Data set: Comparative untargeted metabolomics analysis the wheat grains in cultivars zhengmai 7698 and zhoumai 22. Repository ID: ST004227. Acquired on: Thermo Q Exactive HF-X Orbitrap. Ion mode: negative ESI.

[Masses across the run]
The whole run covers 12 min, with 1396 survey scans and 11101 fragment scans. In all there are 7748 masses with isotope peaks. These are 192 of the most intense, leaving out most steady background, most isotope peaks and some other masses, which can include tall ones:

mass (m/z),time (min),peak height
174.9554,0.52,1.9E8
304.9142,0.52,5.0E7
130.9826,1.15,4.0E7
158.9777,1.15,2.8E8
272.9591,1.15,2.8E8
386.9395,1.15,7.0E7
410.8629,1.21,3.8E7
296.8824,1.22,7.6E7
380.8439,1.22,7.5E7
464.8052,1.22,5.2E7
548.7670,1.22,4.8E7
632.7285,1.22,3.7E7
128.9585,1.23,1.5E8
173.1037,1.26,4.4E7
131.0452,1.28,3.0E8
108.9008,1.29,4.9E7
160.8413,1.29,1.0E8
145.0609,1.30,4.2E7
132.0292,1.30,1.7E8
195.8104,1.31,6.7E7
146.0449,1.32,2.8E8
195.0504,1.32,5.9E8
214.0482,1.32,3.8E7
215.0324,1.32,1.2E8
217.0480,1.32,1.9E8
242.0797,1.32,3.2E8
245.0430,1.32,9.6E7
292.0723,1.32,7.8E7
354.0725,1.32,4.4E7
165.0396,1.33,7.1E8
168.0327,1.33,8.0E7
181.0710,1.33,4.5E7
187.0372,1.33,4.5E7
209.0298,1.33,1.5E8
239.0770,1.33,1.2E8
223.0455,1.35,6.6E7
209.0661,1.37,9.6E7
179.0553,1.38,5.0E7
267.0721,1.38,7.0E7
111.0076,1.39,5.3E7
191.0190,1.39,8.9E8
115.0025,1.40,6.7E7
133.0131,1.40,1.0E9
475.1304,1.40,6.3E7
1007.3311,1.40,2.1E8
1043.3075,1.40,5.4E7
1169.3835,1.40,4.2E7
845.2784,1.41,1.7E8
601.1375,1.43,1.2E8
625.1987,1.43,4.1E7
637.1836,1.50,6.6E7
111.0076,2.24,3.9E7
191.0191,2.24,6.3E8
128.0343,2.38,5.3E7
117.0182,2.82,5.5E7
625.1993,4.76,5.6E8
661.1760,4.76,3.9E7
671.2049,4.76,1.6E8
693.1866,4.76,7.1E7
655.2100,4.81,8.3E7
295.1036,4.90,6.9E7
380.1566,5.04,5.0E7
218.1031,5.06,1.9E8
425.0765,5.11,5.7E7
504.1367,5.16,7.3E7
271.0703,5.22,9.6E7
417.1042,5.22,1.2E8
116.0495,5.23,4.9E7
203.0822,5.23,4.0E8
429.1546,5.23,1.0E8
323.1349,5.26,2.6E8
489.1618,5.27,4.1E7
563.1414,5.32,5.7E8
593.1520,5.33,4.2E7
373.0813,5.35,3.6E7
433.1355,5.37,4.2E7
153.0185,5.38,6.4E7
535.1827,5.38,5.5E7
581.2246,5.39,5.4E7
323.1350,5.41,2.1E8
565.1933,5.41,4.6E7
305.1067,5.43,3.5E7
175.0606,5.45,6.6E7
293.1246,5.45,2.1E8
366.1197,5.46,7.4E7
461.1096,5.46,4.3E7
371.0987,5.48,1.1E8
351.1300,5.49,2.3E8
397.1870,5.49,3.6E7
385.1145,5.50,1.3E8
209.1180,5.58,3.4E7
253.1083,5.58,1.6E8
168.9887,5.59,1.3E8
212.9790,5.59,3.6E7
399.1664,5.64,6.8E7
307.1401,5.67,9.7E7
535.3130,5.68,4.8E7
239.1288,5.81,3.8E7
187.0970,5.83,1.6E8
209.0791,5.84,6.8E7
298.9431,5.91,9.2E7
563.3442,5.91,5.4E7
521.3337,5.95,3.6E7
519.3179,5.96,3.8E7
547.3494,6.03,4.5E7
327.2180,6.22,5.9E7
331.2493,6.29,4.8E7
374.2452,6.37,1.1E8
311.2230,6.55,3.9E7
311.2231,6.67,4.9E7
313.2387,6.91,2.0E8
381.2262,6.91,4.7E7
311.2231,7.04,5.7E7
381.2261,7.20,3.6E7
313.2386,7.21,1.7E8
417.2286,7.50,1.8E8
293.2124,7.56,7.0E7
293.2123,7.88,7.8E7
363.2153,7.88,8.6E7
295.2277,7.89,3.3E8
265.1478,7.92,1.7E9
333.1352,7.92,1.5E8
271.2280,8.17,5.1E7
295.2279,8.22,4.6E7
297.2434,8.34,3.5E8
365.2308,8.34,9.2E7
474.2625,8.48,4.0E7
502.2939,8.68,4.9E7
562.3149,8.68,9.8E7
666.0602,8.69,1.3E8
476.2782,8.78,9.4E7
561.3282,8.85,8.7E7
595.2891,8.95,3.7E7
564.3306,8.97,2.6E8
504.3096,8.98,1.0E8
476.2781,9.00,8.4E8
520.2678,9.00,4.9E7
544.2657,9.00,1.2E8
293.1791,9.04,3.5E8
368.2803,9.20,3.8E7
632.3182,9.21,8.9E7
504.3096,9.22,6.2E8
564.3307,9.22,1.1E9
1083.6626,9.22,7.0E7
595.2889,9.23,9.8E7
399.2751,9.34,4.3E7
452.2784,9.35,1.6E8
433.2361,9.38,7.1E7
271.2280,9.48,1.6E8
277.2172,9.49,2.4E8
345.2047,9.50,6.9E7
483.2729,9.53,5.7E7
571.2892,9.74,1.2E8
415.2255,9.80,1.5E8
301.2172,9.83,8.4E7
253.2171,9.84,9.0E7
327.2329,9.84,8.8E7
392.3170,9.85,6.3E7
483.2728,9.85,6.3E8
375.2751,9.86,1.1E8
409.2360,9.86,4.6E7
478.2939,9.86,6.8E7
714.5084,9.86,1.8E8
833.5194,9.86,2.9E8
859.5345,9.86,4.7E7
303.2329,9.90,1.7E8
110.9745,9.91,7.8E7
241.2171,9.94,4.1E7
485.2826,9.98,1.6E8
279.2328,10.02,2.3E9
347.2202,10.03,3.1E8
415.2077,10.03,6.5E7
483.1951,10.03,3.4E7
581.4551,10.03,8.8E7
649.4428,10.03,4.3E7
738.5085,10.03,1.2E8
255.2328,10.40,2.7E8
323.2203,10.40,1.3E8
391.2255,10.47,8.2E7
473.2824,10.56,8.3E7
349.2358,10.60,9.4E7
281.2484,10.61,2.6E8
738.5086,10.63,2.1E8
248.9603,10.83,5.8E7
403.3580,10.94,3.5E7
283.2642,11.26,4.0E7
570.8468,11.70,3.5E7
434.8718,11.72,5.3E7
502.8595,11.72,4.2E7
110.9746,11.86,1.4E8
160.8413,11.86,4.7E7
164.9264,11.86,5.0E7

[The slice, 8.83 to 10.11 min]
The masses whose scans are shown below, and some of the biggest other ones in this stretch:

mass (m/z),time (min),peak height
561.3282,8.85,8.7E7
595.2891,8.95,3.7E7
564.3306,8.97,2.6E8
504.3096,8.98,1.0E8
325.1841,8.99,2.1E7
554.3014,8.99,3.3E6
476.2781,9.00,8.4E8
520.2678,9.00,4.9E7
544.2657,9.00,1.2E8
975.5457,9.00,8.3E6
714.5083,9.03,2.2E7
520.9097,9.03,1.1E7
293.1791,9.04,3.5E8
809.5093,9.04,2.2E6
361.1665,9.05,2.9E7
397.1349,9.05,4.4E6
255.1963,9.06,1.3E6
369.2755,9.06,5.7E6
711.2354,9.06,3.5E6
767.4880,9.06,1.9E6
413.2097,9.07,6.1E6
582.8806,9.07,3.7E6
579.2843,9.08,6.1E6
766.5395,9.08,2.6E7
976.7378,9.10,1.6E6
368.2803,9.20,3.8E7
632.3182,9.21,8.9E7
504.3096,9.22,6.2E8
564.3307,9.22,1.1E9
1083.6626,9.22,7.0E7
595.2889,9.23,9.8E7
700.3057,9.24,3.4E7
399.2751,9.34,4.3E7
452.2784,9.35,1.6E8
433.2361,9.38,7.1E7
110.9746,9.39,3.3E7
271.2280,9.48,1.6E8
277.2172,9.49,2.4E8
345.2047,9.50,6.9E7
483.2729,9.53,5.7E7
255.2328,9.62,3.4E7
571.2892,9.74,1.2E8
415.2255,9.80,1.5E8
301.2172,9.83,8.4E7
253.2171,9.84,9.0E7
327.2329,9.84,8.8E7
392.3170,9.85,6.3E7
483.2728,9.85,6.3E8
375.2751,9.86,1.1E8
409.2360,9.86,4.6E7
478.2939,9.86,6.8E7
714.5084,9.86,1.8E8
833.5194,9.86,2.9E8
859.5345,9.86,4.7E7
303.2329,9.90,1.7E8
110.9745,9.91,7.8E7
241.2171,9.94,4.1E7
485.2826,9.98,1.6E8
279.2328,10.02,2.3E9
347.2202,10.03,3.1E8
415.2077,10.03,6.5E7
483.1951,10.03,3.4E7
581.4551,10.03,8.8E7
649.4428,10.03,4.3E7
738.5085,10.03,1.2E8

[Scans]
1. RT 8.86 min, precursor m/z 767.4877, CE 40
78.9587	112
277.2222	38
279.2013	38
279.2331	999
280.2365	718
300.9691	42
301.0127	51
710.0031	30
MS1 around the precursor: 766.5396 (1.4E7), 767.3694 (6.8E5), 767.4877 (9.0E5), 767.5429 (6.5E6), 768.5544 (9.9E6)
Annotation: Composition C42H72O10P-; not identified further. The spectrum may be mixed.

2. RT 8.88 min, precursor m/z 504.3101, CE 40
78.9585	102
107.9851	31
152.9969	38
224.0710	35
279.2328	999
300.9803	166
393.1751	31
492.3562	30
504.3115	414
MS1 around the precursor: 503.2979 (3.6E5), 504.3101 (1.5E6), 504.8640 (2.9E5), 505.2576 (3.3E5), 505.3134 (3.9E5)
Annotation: Likely formula C25H48NO7P ([M-H]-, ion C25H47NO7P-).

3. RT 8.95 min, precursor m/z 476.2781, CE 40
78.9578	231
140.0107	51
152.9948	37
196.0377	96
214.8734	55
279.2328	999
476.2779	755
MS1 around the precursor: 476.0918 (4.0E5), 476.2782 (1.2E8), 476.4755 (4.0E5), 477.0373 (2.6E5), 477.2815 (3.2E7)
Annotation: Lipid: LPE 18:2 (C23H44NO7P, [M-H]-). Double-bond position and branching are not determined.
Peaks: 476.2779 C23H43NO7P- precursor; 196.0377 C5H11NO5P-; 140.0107 C2H7NO4P-; 78.9578 O3P-

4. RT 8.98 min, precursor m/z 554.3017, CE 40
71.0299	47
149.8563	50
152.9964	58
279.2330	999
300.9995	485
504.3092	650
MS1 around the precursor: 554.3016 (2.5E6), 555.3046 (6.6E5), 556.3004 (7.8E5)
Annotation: Tentative composition C26H50ClNO7P-. A better scan would help confirm this.

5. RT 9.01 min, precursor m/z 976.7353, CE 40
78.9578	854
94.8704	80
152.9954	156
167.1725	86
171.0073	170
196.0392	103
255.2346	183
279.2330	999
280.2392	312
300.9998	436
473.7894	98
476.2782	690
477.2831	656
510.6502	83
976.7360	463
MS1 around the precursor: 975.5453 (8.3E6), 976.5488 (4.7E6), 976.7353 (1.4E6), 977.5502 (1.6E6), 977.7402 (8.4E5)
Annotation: Tentative composition C57H103NO9P-. A better scan would help confirm this. The spectrum may be mixed.

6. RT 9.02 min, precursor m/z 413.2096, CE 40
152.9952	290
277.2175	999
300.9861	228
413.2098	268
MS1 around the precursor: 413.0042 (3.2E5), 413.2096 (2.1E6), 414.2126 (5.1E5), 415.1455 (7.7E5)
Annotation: Tentative composition C21H34O6P-. This ion alone may not settle the call.

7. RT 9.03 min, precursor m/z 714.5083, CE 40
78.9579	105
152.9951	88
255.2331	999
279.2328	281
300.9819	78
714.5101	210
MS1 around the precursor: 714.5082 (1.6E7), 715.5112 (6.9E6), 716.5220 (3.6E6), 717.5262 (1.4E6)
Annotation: Composition C39H73NO8P-; not identified further. A better scan would help confirm this.

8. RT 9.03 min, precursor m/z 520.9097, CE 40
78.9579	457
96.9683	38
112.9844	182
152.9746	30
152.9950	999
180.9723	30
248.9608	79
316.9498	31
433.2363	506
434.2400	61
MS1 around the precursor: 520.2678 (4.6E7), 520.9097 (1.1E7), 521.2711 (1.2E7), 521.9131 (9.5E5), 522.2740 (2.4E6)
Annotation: Likely inorganic or metal-containing ion. Confidence 0.80. The spectrum may be mixed.

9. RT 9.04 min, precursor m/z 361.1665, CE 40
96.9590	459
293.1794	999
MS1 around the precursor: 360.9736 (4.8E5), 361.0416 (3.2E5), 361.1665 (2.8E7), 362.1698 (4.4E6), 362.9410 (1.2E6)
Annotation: Composition C15H30NaO6S-; not identified further. This ion alone may not settle the call.

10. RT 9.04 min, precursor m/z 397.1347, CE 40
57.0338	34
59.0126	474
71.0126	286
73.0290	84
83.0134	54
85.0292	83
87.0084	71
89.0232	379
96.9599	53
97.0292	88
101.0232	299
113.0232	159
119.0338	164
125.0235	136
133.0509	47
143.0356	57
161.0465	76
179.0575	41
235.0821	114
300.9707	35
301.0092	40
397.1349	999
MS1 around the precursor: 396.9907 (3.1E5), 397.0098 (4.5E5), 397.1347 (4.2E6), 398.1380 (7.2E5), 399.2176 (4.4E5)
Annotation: Likely formula C15H26O12 ([M-H]-, ion C15H25O12-). Confidence 0.87.
Peaks: 397.1349 C15H25O12- precursor; 125.0235 C6H5O3-; 119.0338 C4H7O4-; 113.0232 C5H5O3-; 101.0232 C4H5O3-; 97.0292 C5H5O2-; 89.0232 C3H5O3-; 87.0084 C3H3O3-; 85.0292 C4H5O2-; 83.0134 C4H3O2-; 73.0290 C3H5O2-; 71.0126 C3H3O2-; 59.0126 C2H3O2-; 57.0338 C3H5O-

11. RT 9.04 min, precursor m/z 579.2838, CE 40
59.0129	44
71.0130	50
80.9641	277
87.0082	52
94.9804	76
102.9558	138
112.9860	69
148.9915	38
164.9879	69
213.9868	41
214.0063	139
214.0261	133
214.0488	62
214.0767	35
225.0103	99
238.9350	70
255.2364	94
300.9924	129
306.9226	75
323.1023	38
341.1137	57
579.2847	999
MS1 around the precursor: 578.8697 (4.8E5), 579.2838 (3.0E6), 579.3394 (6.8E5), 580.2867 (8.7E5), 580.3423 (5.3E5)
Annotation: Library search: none. No confident formula.

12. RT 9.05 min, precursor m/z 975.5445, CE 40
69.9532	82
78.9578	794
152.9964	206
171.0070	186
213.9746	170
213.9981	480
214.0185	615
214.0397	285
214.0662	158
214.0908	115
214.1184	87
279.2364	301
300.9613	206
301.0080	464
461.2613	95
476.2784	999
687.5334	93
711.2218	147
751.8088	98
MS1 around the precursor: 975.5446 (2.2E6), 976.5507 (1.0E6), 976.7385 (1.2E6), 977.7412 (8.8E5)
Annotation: Appears at about the same time as scan 3, and the two masses fit one molecule, C23H44NO7P, as [M-H]- there and [2M+Na-2H]- here. Going by this scan only: Likely the lipid PI 36:2 (C45H83O13P, [M+CF3COO]-). This ion alone may not settle the call. Confidence 0.75.
Peaks: 214.0185 C9H8FO3P-•; 78.9578 O3P-

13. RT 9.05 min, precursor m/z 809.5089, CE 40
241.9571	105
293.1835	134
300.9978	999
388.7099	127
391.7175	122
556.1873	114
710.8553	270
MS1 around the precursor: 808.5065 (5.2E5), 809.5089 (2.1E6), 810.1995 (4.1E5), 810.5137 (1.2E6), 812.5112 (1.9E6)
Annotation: Tentative composition C41H76O13P-. What was isolated is the M+2 isotope of that ion.

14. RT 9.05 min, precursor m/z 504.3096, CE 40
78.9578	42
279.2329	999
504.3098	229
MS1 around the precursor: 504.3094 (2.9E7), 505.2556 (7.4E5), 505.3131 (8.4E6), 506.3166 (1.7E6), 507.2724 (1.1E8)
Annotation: Composition C25H47NO7P-; not identified further. This ion alone may not settle the call.

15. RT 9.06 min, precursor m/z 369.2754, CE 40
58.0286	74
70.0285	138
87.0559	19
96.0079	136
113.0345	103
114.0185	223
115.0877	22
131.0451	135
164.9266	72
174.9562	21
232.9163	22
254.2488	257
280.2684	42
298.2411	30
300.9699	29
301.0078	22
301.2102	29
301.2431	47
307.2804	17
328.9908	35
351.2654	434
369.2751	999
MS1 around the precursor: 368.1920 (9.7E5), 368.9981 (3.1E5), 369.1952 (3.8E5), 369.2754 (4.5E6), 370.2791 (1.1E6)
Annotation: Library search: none. No confident formula.

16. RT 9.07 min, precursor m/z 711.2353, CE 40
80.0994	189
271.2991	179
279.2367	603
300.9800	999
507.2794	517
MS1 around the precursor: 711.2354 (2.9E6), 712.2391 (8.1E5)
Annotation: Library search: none. Ranked ion formulas (unconfirmed): C33H45O13P2-, score 0.31.

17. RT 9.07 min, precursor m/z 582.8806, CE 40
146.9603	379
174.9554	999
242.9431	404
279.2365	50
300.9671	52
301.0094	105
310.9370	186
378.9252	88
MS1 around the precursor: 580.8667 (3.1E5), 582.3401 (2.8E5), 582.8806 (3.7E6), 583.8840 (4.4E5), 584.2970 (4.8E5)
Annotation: Likely inorganic or metal-containing ion. Confidence 0.80.

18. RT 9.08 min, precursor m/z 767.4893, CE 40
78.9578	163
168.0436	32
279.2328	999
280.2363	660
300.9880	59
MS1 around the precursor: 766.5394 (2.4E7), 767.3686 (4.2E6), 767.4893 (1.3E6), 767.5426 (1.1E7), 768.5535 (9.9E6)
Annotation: Composition C42H72O10P-; not identified further. The spectrum may be mixed.

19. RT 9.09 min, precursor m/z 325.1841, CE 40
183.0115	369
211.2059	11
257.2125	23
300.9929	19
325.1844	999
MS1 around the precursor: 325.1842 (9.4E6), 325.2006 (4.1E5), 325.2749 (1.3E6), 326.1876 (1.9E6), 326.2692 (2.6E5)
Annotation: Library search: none. Ranked ion formulas (unconfirmed): C18H29O3S-, score 0.79. The first would be C18H30O3S as [M-H]-.

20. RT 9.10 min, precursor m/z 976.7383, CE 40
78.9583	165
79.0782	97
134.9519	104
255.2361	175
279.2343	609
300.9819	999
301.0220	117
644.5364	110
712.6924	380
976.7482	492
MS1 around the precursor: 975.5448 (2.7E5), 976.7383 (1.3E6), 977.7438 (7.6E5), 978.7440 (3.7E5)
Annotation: Tentative composition C57H103NO9P-. A better scan would help confirm this.

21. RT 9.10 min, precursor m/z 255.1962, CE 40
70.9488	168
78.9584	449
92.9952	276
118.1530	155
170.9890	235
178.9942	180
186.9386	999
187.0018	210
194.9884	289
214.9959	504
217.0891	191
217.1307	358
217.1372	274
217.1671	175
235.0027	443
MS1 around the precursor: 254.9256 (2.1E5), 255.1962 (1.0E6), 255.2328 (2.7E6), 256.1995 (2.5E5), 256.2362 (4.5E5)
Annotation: Tentative composition C15H27O3-. A better scan would help confirm this. The spectrum may be mixed.

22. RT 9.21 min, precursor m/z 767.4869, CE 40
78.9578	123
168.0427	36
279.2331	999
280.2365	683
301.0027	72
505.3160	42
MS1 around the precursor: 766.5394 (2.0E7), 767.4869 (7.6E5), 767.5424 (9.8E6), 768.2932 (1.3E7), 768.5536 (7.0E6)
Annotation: Composition C42H72O10P-; not identified further. The spectrum may be mixed.

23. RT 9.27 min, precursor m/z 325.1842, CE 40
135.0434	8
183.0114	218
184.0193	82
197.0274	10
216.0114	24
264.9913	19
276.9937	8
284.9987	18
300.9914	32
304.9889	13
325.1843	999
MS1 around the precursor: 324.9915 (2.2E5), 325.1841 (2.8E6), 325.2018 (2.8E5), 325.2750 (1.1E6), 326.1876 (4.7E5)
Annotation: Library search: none. Ranked ion formulas (unconfirmed): C18H29O3S-, score 0.15.

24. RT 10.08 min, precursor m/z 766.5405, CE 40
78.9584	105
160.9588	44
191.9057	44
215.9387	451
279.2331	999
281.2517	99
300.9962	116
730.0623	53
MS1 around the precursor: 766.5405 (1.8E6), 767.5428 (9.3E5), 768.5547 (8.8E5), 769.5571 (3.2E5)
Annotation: Tentative composition C43H77NO8P-.

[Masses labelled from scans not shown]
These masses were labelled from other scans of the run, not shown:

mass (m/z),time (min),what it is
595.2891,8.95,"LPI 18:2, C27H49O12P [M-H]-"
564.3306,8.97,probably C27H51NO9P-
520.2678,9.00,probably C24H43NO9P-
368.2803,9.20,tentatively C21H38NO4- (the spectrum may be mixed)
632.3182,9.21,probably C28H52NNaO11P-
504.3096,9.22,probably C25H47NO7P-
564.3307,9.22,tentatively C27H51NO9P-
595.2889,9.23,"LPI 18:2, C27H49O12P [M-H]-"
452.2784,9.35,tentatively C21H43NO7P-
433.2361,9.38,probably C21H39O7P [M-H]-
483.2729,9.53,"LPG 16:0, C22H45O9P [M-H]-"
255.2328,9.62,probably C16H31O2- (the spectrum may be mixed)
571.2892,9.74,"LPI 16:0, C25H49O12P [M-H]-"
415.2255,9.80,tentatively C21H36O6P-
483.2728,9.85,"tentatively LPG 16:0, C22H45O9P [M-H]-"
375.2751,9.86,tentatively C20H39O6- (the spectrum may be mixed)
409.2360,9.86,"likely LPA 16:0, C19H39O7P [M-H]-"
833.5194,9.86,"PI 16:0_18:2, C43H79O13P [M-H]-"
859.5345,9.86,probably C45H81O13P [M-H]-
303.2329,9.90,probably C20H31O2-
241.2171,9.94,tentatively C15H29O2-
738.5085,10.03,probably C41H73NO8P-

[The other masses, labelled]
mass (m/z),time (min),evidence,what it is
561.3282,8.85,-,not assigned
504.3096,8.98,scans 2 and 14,probably C25H48NO7P [M-H]-
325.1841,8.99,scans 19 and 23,not assigned
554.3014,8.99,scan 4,tentatively C26H50ClNO7P-
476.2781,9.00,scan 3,"LPE 18:2, C23H44NO7P [M-H]-"
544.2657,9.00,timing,probably [M-H+HCOONa]- of the molecule that gives 476.2781 (LPE 18:2)
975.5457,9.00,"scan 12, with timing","likely PI 36:2, C45H83O13P [M+CF3COO]-, though it may just be [2M+Na-2H]- of the molecule that gives 476.2781 (LPE 18:2)"
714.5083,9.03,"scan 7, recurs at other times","probably C39H73NO8P- (perhaps background, or a peak's tail)"
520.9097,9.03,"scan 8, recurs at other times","probably an inorganic or metal-containing ion (perhaps background, or a peak's tail)"
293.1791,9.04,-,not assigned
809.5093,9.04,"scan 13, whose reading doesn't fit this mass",not assigned
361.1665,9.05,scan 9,probably C15H30NaO6S-
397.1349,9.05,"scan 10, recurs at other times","probably C15H26O12 [M-H]- (perhaps background, or a peak's tail)"
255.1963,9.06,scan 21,tentatively C15H27O3- (the spectrum may be mixed)
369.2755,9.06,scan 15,not assigned
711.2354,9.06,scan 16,not assigned
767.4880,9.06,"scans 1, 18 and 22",probably C42H72O10P- (the spectrum may be mixed)
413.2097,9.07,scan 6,tentatively C21H34O6P-
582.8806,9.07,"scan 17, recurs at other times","probably an inorganic or metal-containing ion (perhaps background, or a peak's tail)"
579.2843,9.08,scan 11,not assigned
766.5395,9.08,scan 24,tentatively C43H77NO8P-
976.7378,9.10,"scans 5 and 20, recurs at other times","tentatively C57H103NO9P- (the spectrum may be mixed) (perhaps background, or a peak's tail)"
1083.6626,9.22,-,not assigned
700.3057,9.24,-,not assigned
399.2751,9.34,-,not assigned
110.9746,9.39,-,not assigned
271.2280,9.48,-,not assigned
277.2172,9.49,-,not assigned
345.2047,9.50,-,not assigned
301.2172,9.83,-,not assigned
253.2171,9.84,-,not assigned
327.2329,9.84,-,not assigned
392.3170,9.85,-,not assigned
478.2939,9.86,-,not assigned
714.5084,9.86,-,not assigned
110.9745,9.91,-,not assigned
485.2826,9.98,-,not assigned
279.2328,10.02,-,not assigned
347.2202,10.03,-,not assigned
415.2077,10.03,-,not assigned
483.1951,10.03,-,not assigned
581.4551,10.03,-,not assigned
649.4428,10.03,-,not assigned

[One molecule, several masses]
- At 9.00 min, 2 masses probably come from one molecule, LPE 18:2 (C23H44NO7P): 476.2781 [M-H]- and 544.2657 [M-H+HCOONa]-.